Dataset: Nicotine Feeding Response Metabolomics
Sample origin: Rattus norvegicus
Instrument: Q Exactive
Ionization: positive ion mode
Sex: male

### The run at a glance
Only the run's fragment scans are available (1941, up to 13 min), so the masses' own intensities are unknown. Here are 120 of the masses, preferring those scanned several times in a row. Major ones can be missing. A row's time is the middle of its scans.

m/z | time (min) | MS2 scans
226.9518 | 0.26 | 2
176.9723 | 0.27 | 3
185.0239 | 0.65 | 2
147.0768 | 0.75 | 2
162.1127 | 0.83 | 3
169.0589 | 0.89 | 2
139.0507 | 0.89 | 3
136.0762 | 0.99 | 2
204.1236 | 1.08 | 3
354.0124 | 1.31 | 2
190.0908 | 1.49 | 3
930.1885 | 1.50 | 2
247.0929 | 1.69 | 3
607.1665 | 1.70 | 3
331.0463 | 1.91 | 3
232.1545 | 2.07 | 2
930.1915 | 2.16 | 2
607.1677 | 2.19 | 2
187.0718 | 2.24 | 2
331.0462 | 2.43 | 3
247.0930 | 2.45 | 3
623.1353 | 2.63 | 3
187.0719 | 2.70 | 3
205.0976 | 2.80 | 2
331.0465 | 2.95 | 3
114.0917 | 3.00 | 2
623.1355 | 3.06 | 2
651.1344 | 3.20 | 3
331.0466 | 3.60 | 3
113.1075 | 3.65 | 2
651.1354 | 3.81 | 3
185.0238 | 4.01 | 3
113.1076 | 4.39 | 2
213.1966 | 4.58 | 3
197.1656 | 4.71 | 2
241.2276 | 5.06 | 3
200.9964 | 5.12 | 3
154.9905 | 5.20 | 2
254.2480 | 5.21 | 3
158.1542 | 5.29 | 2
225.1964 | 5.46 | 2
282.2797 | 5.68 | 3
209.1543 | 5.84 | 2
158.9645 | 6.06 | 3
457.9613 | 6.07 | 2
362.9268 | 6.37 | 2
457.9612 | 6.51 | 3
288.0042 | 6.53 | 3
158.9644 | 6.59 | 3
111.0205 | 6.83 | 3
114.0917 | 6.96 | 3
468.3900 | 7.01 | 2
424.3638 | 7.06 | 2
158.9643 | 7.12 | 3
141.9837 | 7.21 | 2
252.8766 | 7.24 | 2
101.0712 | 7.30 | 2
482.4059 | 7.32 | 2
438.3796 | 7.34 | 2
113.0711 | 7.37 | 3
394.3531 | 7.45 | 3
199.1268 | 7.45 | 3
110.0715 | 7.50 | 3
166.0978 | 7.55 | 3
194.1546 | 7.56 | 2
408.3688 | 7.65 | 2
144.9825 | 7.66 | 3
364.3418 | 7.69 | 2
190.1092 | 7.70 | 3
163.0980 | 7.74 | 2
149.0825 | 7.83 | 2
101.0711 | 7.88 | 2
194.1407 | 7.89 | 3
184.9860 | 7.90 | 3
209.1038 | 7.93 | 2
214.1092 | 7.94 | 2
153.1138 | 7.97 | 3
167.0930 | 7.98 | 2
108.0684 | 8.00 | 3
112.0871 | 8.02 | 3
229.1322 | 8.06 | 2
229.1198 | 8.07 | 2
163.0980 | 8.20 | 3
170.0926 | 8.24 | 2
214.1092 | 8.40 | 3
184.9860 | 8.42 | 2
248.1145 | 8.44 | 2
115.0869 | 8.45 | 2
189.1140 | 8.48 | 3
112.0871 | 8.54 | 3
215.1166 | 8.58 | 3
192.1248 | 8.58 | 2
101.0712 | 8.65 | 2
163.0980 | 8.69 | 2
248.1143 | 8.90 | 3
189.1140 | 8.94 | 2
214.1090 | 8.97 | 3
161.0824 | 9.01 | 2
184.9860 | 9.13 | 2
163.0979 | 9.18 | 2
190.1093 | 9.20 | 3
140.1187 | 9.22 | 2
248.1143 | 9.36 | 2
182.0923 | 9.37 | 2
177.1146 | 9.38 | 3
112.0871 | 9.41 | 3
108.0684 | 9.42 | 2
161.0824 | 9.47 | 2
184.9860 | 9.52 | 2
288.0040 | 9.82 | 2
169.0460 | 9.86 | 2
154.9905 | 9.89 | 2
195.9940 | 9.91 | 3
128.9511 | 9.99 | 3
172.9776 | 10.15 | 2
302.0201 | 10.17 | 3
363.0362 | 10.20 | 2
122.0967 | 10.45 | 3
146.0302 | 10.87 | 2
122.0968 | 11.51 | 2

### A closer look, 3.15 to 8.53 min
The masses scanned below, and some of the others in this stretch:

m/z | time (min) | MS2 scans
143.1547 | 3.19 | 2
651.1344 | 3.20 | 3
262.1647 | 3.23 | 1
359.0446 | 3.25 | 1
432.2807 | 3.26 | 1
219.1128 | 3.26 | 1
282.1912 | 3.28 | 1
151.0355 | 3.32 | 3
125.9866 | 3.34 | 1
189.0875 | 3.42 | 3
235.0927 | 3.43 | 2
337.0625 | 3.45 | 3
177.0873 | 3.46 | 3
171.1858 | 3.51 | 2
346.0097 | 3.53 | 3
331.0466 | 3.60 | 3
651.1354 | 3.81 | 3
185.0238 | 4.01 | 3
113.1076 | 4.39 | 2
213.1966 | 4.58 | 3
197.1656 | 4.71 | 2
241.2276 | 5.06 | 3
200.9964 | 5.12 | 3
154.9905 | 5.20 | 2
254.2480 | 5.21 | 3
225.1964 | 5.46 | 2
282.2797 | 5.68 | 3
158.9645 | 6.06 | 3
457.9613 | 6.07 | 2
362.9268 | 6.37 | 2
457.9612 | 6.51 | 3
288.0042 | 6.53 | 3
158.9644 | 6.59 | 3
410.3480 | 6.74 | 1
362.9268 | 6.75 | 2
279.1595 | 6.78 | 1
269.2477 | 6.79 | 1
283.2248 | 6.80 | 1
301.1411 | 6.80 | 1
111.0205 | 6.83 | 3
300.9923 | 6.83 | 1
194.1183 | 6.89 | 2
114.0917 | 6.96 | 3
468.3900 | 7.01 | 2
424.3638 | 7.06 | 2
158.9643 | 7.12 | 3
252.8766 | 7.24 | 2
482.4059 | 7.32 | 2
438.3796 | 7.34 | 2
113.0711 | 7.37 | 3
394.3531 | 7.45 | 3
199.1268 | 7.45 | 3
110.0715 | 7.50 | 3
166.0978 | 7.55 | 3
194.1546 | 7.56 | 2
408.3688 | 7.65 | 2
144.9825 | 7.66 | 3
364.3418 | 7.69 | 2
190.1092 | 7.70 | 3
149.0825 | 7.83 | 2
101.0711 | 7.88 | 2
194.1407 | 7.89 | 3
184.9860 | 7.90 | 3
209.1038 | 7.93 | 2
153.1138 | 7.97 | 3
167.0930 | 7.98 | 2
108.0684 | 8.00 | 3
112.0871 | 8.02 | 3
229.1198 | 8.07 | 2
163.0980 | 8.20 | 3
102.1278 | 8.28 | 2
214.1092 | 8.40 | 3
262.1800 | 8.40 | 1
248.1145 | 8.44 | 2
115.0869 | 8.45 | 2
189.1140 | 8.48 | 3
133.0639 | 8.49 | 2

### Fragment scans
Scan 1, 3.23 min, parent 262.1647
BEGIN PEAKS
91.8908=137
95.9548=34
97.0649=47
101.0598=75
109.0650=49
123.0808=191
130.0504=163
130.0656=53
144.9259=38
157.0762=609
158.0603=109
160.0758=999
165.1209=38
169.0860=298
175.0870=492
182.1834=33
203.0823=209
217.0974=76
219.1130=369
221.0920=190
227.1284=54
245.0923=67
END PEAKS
Ion formula probably C12H24NO5+. A better scan would help confirm this. Some main peaks are unassigned, so the spectrum may be mixed.

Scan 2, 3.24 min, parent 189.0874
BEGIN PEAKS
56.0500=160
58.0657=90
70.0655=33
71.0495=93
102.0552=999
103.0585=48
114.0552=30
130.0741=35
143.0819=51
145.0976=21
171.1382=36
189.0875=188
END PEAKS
Tentatively 2-[3-(carboxymethyl)imidazolidin-1-yl]acetic acid, O=C(O)CN1CCN(CC(=O)O)C1 (C7H12N2O4, [M+H]+). Estimated probability 0.63.
Peak formulas, by exact mass: 189.0875 = precursor | 143.0819 = C6H11N2O2+ (CH2O2 lost) | 102.0552 = C4H8NO2+ (C3H5NO2 lost) | 71.0495 = C4H7O+ (C3H6N2O3 lost) | 58.0657 = C3H8N+ (C4H5NO4 lost) | 56.0500 = C3H6N+ (C4H7NO4 lost)
Candidates for C7H12N2O4 [M+H]+, with the chance of each: 2-[3-(carboxymethyl)imidazolidin-1-yl]acetic acid, O=C(O)CN1CCN(CC(=O)O)C1, p=0.63 | something else, p=0.37

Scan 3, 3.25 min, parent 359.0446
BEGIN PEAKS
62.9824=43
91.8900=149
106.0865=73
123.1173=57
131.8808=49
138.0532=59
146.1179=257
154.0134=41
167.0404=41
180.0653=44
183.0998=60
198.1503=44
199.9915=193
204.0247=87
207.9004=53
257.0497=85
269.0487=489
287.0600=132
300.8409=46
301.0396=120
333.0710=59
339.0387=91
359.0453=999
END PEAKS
Losses from the precursor: HF to 339.0387. Low-mass fragments fit 154.0134 C6H4NO4+, 146.1179 C7H16NO2+, 123.1173 C9H15+, 106.0865 C4H12NO2+.

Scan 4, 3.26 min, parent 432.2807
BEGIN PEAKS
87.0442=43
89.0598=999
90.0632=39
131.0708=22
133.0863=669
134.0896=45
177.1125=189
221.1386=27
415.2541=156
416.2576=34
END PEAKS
Likely Nonaethylene glycol, OCCOCCOCCOCCOCCOCCOCCOCCOCCO (C18H38O10, [M+NH4]+). Estimated probability 0.88. Likely class: Organooxygen compounds.
Peak formulas, by exact mass: 415.2541 = C18H39O10+ (NH3 lost) | 177.1125 = C8H17O4+ (piece *CCOCCOCCOCCO) | 133.0863 = C6H13O3+ (piece *CCOCCOCCO) | 89.0598 = C4H9O2+ (piece *CCOCCO) | 87.0442 = C4H7O2+
Candidates for C18H38O10 [M+NH4]+, with the chance of each: Nonaethylene glycol, OCCOCCOCCOCCOCCOCCOCCOCCOCCO, p=0.88 | something else, p=0.12

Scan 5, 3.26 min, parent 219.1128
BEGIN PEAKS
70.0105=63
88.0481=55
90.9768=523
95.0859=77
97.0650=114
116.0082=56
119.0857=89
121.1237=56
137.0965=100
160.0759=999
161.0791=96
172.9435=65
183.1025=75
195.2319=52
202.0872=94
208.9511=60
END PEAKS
[M+H]+ of C12H14N2O2; probably N-Acetylserotonin, CC(=O)NCCc1c[nH]c2ccc(O)cc12 or a near isomer. Estimated probability 0.76. Likely class: Indoles and derivatives.
Peak formulas, by exact mass: 202.0872 = C12H12NO2+ (NH3 lost) | 160.0759 = C10H10NO+ (C2H5NO lost) | 137.0965 = C9H13O+ (C3H2N2O lost) | 119.0857 = C9H11+ (C3H4N2O2 lost) | 97.0650 = C6H9O+ (C6H6N2O lost) | 95.0859 = C7H11+ (C5H4N2O2 lost)
Candidates for C12H14N2O2 [M+H]+, with the chance of each: N-Acetylserotonin, CC(=O)NCCc1c[nH]c2ccc(O)cc12, p=0.34 | something else, p=0.66

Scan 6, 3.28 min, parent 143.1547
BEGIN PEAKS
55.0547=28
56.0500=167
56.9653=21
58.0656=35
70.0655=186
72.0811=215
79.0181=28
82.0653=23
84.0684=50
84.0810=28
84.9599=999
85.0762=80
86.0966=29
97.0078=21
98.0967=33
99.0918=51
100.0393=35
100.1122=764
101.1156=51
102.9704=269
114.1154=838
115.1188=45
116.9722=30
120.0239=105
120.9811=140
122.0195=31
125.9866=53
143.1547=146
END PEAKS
Likely formula C8H18N2 ([M+H]+, ion C8H19N2+). Estimated probability 0.73.
Peak formulas, by exact mass: 143.1547 = precursor | 100.1122 = C6H14N+ (C2H5N lost) | 99.0918 = C5H11N2+ (C3H8 lost) | 85.0762 = C4H9N2+ (C4H10 lost) | 72.0811 = C4H10N+ (C4H9N lost) | 70.0655 = C4H8N+ (C4H11N lost) | 56.0500 = C3H6N+ (C5H13N lost)

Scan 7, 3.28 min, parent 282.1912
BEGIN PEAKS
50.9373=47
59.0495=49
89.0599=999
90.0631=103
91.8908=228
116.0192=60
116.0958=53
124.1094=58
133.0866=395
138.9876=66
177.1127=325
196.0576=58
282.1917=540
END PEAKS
Likely 18-Crown-6, C1COCCOCCOCCOCCOCCO1 (C12H24O6, [M+NH4]+). Estimated probability 0.77. Likely class: Organooxygen compounds.
Peak formulas, by exact mass: 282.1917 = precursor | 177.1127 = C8H17O4+ (C4H11NO2 lost) | 133.0866 = C6H13O3+ (C6H15NO3 lost) | 89.0599 = C4H9O2+ (C8H19NO4 lost) | 59.0495 = C3H7O+
Candidates for C12H24O6 [M+NH4]+, with the chance of each: 18-Crown-6, C1COCCOCCOCCOCCOCCO1, p=0.77 | something else, p=0.23

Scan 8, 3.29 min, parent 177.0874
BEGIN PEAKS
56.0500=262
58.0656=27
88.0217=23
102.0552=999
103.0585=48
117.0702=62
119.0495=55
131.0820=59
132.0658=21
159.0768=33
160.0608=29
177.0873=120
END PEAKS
Likely Ethylenediaminediacetic acid, O=C(O)CNCCNCC(=O)O (C6H12N2O4, [M+H]+). Estimated probability 0.72.
Peak formulas, by exact mass: 177.0873 = precursor | 131.0820 = C5H11N2O2+ (CH2O2 lost) | 102.0552 = C4H8NO2+ (piece *CCNCC(=O)O) | 56.0500 = C3H6N+ (C3H7NO4 lost)
Candidates for C6H12N2O4 [M+H]+, with the chance of each: Ethylenediaminediacetic acid, O=C(O)CNCCNCC(=O)O, p=0.72 | 2-[2-aminoethyl(carboxymethyl)amino]acetic acid, NCCN(CC(=O)O)CC(=O)O, p=0.11 | something else, p=0.17

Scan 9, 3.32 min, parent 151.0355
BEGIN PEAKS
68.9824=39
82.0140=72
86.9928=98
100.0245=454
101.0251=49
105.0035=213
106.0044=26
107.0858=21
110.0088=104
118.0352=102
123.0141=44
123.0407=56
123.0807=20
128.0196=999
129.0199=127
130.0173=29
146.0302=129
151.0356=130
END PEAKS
Probably not a sample metabolite as such: magnesium adduct ion, MgC5H7N2O2+. Estimated probability 0.79.

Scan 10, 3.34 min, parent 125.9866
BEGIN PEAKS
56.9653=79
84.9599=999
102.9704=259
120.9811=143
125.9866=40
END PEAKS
Probably not a sample metabolite as such: calcium adduct ion, CaC3H4NO2+. Estimated probability 0.65.

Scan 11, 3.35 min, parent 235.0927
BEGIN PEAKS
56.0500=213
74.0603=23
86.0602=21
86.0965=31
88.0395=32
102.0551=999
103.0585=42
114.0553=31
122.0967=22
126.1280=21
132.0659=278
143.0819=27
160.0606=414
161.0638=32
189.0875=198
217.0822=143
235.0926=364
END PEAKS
Likely Ethylenediaminetriacetic acid, O=C(O)CNCCN(CC(=O)O)CC(=O)O (C8H14N2O6, [M+H]+). Estimated probability 0.71. Likely class: Carboxylic acids and derivatives.
Peak formulas, by exact mass: 235.0926 = precursor | 217.0822 = C8H13N2O5+ (H2O lost) | 189.0875 = C7H13N2O4+ (CH2O2 lost) | 160.0606 = C6H10NO4+ (piece *CCN(CC(=O)O)CC(=O)O) | 132.0659 = C5H10NO3+ (C3H5NO3 lost) | 102.0551 = C4H8NO2+ (piece *CCNCC(=O)O) | 56.0500 = C3H6N+ (C5H9NO6 lost)
Candidates for C8H14N2O6 [M+H]+, with the chance of each: Ethylenediaminetriacetic acid, O=C(O)CNCCN(CC(=O)O)CC(=O)O, p=0.71 | something else, p=0.29

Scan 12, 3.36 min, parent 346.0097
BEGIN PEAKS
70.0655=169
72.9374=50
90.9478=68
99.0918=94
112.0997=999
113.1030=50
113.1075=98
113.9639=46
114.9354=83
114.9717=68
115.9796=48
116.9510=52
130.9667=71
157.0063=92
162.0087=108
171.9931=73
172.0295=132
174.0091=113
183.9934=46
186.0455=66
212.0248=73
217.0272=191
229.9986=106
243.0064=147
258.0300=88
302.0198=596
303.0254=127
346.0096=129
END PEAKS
Losses from the precursor: CO2 to 302.0198. Low-mass fragments fit 113.1075 C6H13N2+, 99.0918 C5H11N2+, 70.0655 C4H8N+.

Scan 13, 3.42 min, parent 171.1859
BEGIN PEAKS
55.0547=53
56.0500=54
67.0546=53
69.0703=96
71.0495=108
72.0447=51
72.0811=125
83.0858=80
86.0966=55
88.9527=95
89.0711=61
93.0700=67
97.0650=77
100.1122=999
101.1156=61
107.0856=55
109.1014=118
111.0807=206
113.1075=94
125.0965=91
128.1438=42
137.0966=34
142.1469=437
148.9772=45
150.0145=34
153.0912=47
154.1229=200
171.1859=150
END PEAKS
Likely formula C10H22N2 ([M+H]+, ion C10H23N2+). Estimated probability 0.73.
Peak formulas, by exact mass: 171.1859 = precursor | 128.1438 = C8H18N+ (C2H5N lost) | 113.1075 = C6H13N2+ (C4H10 lost) | 100.1122 = C6H14N+ (C4H9N lost) | 93.0700 = C7H9+ | 86.0966 = C5H12N+ (C5H11N lost) | 83.0858 = C6H11+ (C4H12N2 lost) | 72.0811 = C4H10N+ (C6H13N lost) | 69.0703 = C5H9+ (C5H14N2 lost) | 67.0546 = C5H7+ | 56.0500 = C3H6N+ (C7H17N lost) | 55.0547 = C4H7+ (C6H16N2 lost)

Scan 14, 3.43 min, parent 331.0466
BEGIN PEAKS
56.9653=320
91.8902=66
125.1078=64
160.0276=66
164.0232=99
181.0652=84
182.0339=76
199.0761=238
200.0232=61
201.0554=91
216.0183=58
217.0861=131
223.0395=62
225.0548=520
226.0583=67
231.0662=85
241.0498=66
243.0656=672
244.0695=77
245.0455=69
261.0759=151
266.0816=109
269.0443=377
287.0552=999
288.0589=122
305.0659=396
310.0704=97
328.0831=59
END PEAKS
Low-mass fragments fit 125.1078 C7H13N2+. Candidate ion formulas, none certain: C16H11O8+ 0.17.

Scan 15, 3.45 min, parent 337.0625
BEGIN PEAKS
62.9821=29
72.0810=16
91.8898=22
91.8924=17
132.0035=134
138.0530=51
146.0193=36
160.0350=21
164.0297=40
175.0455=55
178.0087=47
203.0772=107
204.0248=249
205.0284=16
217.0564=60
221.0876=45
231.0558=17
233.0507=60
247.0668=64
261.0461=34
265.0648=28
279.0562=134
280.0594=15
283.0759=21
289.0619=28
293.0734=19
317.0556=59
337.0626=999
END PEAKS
Losses from the precursor: HF to 317.0556. Low-mass fragments fit 72.0810 C4H10N+.

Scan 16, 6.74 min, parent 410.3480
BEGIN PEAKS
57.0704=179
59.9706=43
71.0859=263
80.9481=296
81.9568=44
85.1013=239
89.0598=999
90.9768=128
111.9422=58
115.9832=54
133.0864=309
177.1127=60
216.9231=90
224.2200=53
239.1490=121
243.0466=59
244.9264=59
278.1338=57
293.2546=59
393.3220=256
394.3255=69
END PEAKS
Tentatively 2-[2-[2-[2-(2-undecoxyethoxy)ethoxy]ethoxy]ethoxy]ethanol, CCCCCCCCCCCOCCOCCOCCOCCOCCO or a related isomer (C21H44O6, [M+NH4]+). Estimated probability 0.51.
Peak formulas, by exact mass: 393.3220 = C21H45O6+ (NH3 lost) | 239.1490 = C10H23O6+ (C11H25N lost) | 85.1013 = C6H13+ | 71.0859 = C5H11+ | 57.0704 = C4H9+

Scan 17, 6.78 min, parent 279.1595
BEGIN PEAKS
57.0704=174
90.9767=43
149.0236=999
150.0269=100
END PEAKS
Candidate ion formulas, none certain: C16H23O4+ 0.67. If right, neutral C16H22O4, [M+H]+. Assuming C16H23O4+: assigned ions: 149.0236 C8H5O3+, 57.0704 C4H9+.

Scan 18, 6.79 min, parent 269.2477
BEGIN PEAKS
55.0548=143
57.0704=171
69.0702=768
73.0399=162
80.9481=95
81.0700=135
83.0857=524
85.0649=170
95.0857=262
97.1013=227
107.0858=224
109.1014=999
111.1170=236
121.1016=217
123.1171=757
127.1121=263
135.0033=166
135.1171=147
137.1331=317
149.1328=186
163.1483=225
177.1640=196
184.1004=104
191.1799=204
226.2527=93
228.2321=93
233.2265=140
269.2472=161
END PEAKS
Likely formula C17H32O2 ([M+H]+, ion C17H33O2+). Estimated probability 0.85.
Peak formulas, by exact mass: 269.2472 = precursor | 233.2265 = C17H29+ (2 H2O lost) | 191.1799 = C14H23+ | 137.1331 = C10H17+ (C7H16O2 lost) | 135.1171 = C10H15+ | 127.1121 = C8H15O+ (C9H18O lost) | 123.1171 = C9H15+ (C8H18O2 lost) | 121.1016 = C9H13+ | 111.1170 = C8H15+ (C9H18O2 lost) | 109.1014 = C8H13+ (C9H20O2 lost) | 107.0858 = C8H11+ | 97.1013 = C7H13+ (C10H20O2 lost) | 95.0857 = C7H11+ (C10H22O2 lost) | 85.0649 = C5H9O+ (C12H24O lost) | 83.0857 = C6H11+ (C11H22O2 lost) | 81.0700 = C6H9+ (C11H24O2 lost) | 69.0702 = C5H9+ | 57.0704 = C4H9+ | 55.0548 = C4H7+
Candidates for C17H32O2 [M+H]+, with the chance of each: CC(O)CC1C(C)(O)CCC2C(C)(C)CCCC21C, p=0.16 | something else, p=0.84

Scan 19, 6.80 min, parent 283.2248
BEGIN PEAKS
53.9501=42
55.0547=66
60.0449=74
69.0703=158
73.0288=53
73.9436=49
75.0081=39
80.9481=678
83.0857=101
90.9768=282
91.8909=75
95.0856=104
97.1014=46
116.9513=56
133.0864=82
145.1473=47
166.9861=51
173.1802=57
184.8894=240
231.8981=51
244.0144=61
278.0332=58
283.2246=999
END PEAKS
Likely inorganic or metal-containing ion. A better scan would help confirm this. Estimated probability 0.78.

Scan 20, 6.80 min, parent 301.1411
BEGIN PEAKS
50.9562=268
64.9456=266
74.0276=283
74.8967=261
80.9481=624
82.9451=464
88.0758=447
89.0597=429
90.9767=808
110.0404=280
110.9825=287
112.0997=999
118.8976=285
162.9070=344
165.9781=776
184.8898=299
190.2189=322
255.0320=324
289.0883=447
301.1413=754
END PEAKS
Composition C16H22NaO4+; not identified further. Another ion of the same compound would help confirm this.

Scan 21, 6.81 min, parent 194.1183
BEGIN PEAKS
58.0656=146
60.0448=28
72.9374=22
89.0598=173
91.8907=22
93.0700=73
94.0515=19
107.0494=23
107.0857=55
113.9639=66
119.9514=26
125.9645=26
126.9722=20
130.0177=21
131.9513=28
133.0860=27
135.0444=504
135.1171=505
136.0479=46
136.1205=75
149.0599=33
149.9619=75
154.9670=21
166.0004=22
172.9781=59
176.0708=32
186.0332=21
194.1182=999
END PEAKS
Ion formula probably C11H16NO2+. Estimated probability 0.80.
Peak formulas, by exact mass: 194.1182 = precursor | 149.0599 = C9H9O2+ (C2H7N lost) | 135.1171 = C10H15+ (CHNO2 lost) | 135.0444 = C8H7O2+ (C3H9N lost) | 107.0857 = C8H11+ (C3H5NO2 lost) | 107.0494 = C7H7O+ (C4H9NO lost) | 93.0700 = C7H9+ (C4H7NO2 lost) | 60.0448 = C2H6NO+ (C9H10O lost) | 58.0656 = C3H8N+ (C8H8O2 lost)

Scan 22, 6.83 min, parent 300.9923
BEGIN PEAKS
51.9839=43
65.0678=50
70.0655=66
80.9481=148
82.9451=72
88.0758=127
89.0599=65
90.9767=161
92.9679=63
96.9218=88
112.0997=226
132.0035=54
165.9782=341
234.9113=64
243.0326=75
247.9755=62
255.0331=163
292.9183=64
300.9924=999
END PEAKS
Ion formula probably C14H9N2S3+. A better scan would help confirm this.

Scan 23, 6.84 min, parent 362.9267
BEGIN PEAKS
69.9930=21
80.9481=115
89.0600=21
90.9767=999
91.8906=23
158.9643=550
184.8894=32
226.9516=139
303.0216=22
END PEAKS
Likely salt cluster ion. Estimated probability 0.80.

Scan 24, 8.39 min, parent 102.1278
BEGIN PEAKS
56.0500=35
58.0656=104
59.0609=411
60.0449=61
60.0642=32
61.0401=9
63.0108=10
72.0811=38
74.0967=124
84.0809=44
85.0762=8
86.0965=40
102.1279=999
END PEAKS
Likely formula C6H15N ([M+H]+, ion C6H16N+).

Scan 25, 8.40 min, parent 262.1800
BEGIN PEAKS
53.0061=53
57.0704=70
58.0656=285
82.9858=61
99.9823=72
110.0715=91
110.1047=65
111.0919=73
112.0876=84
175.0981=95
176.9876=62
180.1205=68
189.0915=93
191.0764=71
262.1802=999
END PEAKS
Ion formula probably C16H24NO2+.

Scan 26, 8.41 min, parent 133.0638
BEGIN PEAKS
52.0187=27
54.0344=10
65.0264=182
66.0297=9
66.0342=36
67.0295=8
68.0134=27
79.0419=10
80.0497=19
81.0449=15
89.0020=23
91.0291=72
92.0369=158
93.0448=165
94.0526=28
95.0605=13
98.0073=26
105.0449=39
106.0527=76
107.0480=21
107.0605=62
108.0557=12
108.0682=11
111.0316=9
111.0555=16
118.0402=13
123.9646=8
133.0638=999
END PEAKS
Losses from the precursor: HCN to 106.0527. Low-mass fragments fit 118.0402 C6H4N3+, 105.0449 C6H5N2+, 93.0448 C5H5N2+, 91.0291 C5H3N2+, 66.0342 C4H4N+.

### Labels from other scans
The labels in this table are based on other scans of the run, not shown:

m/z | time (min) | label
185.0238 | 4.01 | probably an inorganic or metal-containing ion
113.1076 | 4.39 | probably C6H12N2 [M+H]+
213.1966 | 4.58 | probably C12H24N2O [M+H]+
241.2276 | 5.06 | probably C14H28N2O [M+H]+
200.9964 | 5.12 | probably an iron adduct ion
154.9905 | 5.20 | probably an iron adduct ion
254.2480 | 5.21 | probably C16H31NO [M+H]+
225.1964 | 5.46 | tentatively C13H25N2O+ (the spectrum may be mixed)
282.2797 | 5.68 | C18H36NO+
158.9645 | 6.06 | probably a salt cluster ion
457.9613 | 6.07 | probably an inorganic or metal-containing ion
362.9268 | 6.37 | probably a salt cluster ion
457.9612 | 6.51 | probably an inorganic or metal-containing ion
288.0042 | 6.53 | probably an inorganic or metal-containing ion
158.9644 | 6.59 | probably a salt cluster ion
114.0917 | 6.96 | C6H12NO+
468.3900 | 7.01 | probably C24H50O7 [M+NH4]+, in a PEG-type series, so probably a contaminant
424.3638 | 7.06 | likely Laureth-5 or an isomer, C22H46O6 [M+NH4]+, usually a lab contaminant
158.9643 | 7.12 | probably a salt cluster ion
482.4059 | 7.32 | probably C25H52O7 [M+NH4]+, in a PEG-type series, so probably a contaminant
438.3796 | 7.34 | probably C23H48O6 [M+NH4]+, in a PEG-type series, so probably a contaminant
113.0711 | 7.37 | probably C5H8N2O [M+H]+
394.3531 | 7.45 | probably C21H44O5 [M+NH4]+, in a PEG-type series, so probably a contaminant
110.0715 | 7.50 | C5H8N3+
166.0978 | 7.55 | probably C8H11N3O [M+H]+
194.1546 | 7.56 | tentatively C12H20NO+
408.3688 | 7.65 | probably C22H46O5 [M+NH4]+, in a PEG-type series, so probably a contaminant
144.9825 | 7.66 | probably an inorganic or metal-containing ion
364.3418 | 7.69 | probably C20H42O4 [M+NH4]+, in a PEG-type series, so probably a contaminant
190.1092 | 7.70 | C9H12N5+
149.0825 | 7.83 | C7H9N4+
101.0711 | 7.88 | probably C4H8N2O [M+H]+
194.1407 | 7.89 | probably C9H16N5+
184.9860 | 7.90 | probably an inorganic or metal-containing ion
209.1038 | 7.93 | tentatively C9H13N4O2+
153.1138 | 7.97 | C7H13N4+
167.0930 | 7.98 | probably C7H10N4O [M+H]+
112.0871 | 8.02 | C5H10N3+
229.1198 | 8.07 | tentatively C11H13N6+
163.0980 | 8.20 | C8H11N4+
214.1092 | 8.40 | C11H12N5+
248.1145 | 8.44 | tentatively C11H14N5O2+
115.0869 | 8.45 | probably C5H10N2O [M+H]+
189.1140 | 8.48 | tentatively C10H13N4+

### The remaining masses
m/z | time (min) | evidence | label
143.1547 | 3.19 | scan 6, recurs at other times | probably C8H18N2 [M+H]+ (perhaps background, or a peak's tail)
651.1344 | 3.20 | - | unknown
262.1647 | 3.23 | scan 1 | tentatively C12H24NO5+ (the spectrum may be mixed)
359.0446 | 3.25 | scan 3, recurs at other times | unknown (perhaps background, or a peak's tail)
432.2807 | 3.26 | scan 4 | likely Nonaethylene glycol, C18H38O10 [M+NH4]+, usually a lab contaminant
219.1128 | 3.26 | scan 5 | likely N-Acetylserotonin or an isomer, C12H14N2O2 [M+H]+
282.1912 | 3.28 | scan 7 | likely 18-Crown-6, C12H24O6 [M+NH4]+, usually a lab contaminant
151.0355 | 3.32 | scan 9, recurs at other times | probably a magnesium adduct ion (perhaps background, or a peak's tail)
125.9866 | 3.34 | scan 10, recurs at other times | probably a calcium adduct ion (perhaps background, or a peak's tail)
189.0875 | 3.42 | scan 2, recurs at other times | tentatively 2-[3-(carboxymethyl)imidazolidin-1-yl]acetic acid, C7H12N2O4 [M+H]+ (perhaps background, or a peak's tail)
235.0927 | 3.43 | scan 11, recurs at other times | likely Ethylenediaminetriacetic acid, C8H14N2O6 [M+H]+ (perhaps background, or a peak's tail)
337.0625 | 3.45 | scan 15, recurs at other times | unknown (perhaps background, or a peak's tail)
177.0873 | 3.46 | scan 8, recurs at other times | likely Ethylenediaminediacetic acid, C6H12N2O4 [M+H]+ (perhaps background, or a peak's tail)
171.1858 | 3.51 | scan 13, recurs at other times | probably C10H22N2 [M+H]+ (perhaps background, or a peak's tail)
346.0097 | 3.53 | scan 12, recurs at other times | unknown (perhaps background, or a peak's tail)
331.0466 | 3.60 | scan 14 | unknown
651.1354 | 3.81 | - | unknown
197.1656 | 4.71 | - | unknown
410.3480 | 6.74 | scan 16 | tentatively 2-[2-[2-[2-(2-undecoxyethoxy)ethoxy]ethoxy]ethoxy]ethanol or an isomer, C21H44O6 [M+NH4]+, usually a lab contaminant
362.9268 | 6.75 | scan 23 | probably a salt cluster ion
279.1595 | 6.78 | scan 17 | unknown
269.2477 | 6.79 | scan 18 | probably C17H32O2 [M+H]+
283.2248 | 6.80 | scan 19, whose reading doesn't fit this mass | unknown
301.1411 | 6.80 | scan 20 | probably C16H22NaO4+
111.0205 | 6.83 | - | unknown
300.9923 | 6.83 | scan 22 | tentatively C14H9N2S3+
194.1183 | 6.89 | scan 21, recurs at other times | tentatively C11H16NO2+ (perhaps background, or a peak's tail)
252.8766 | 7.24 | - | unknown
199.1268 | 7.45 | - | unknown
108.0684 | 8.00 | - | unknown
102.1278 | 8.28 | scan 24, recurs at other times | probably C6H15N [M+H]+ (perhaps background, or a peak's tail)
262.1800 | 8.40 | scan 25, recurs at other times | tentatively C16H24NO2+ (perhaps background, or a peak's tail)
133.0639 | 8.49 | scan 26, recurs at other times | unknown (perhaps background, or a peak's tail)